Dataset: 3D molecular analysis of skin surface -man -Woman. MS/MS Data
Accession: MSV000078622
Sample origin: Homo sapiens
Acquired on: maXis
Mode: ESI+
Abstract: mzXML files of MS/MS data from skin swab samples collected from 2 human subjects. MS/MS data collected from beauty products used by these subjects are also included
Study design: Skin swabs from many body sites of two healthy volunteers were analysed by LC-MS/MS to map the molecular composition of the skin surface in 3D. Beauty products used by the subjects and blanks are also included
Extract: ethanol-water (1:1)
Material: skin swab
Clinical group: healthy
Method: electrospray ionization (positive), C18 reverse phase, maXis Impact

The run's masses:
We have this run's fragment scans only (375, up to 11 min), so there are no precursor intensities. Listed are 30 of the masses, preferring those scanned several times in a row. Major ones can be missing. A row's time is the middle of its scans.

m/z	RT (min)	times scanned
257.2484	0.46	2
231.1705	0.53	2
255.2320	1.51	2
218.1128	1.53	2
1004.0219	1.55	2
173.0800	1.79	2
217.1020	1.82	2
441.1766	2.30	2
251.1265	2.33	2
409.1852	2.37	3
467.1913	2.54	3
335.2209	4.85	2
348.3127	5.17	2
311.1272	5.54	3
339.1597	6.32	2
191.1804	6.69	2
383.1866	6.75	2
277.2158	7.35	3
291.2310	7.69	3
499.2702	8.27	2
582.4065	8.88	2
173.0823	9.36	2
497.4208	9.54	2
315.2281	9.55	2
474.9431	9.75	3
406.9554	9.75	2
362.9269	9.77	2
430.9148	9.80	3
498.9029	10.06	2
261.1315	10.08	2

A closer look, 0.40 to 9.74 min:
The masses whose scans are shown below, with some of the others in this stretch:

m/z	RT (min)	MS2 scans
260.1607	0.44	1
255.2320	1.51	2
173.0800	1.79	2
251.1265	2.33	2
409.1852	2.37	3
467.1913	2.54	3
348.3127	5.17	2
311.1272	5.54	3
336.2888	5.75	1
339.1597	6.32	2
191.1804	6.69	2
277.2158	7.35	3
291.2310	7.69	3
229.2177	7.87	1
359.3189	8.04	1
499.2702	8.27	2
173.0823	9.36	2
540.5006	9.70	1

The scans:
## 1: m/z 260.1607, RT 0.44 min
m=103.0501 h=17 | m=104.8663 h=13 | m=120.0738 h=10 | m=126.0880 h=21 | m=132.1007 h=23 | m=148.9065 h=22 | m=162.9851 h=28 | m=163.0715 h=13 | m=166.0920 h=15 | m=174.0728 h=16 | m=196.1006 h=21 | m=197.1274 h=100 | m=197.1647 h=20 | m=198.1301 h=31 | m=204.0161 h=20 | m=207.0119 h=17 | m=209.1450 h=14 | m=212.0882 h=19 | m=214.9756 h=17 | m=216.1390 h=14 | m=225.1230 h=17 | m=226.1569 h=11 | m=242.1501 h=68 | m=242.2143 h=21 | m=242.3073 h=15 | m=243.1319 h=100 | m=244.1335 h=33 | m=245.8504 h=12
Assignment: Tentative composition C11H22N3O4+.

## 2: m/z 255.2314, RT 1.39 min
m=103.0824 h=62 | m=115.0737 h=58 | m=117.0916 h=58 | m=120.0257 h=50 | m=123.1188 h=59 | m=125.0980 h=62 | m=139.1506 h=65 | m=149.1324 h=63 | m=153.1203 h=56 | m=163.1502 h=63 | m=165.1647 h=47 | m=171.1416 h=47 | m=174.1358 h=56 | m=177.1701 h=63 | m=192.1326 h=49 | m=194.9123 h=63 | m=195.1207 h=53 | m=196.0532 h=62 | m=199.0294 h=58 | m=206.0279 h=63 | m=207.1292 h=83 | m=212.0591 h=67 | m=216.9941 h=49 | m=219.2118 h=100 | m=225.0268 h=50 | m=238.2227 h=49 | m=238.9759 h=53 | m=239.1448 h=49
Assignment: Tentative composition C16H31O2+. Some main peaks are unassigned, so the spectrum may be mixed.

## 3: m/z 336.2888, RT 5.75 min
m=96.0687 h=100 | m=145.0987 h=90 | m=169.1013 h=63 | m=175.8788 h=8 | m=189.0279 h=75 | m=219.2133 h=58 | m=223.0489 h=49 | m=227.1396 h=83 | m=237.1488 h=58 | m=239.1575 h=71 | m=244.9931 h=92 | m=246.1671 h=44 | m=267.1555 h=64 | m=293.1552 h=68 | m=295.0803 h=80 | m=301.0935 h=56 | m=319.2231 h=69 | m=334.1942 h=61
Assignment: Tentative composition C19H39NNaO2+. Another ion of the same compound would help confirm this. Some main peaks are unassigned, so the spectrum may be mixed.

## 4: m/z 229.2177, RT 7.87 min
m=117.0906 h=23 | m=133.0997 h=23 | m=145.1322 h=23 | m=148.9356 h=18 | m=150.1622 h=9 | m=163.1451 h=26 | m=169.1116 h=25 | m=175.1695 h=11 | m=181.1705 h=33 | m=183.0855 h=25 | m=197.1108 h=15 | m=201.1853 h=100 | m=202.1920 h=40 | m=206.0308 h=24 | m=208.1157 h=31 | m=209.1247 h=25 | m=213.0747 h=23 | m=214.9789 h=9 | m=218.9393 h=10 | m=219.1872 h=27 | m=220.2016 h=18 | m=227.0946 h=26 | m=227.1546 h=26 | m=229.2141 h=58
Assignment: Tentative composition C14H29O2+. Some main peaks are unassigned, so the spectrum may be mixed.

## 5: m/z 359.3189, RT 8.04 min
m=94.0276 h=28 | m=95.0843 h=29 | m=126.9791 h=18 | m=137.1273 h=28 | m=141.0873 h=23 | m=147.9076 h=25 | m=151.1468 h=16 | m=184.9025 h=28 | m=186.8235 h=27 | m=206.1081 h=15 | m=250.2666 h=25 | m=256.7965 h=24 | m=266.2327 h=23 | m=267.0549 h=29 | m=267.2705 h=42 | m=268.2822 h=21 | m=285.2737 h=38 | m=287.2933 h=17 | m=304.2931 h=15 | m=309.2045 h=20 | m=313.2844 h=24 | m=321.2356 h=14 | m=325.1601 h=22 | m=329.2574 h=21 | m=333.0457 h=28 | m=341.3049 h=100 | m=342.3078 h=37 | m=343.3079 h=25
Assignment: Composition C21H43O4+; not identified further. A better scan would help confirm this. Some main peaks are unassigned, so the spectrum may be mixed.

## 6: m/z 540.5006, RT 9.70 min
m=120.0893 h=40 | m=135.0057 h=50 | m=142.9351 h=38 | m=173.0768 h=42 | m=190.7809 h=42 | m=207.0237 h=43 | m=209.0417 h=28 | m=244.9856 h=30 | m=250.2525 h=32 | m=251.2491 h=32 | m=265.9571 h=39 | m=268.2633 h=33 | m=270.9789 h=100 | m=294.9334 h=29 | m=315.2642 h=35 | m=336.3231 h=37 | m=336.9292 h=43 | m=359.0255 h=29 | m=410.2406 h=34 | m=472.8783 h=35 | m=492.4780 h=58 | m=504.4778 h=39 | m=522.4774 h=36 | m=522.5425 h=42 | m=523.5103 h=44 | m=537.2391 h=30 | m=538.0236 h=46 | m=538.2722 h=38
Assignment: Tentative composition C33H66NO4+. A better scan would help confirm this. Some main peaks are unassigned, so the spectrum may be mixed.

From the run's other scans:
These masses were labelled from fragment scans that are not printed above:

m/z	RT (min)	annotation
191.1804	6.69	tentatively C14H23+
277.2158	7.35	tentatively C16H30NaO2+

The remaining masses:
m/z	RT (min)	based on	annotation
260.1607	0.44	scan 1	tentatively C11H22N3O4+
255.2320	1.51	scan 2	tentatively C16H31O2+ (the spectrum may be mixed)
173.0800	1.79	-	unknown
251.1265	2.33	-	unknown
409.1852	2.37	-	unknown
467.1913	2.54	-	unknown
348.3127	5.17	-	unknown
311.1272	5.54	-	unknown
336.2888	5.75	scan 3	tentatively C19H39NNaO2+ (the spectrum may be mixed)
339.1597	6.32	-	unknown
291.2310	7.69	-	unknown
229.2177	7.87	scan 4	tentatively C14H29O2+ (the spectrum may be mixed)
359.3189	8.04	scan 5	probably C21H43O4+ (the spectrum may be mixed)
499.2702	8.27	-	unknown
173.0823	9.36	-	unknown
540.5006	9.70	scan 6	tentatively C33H66NO4+ (the spectrum may be mixed)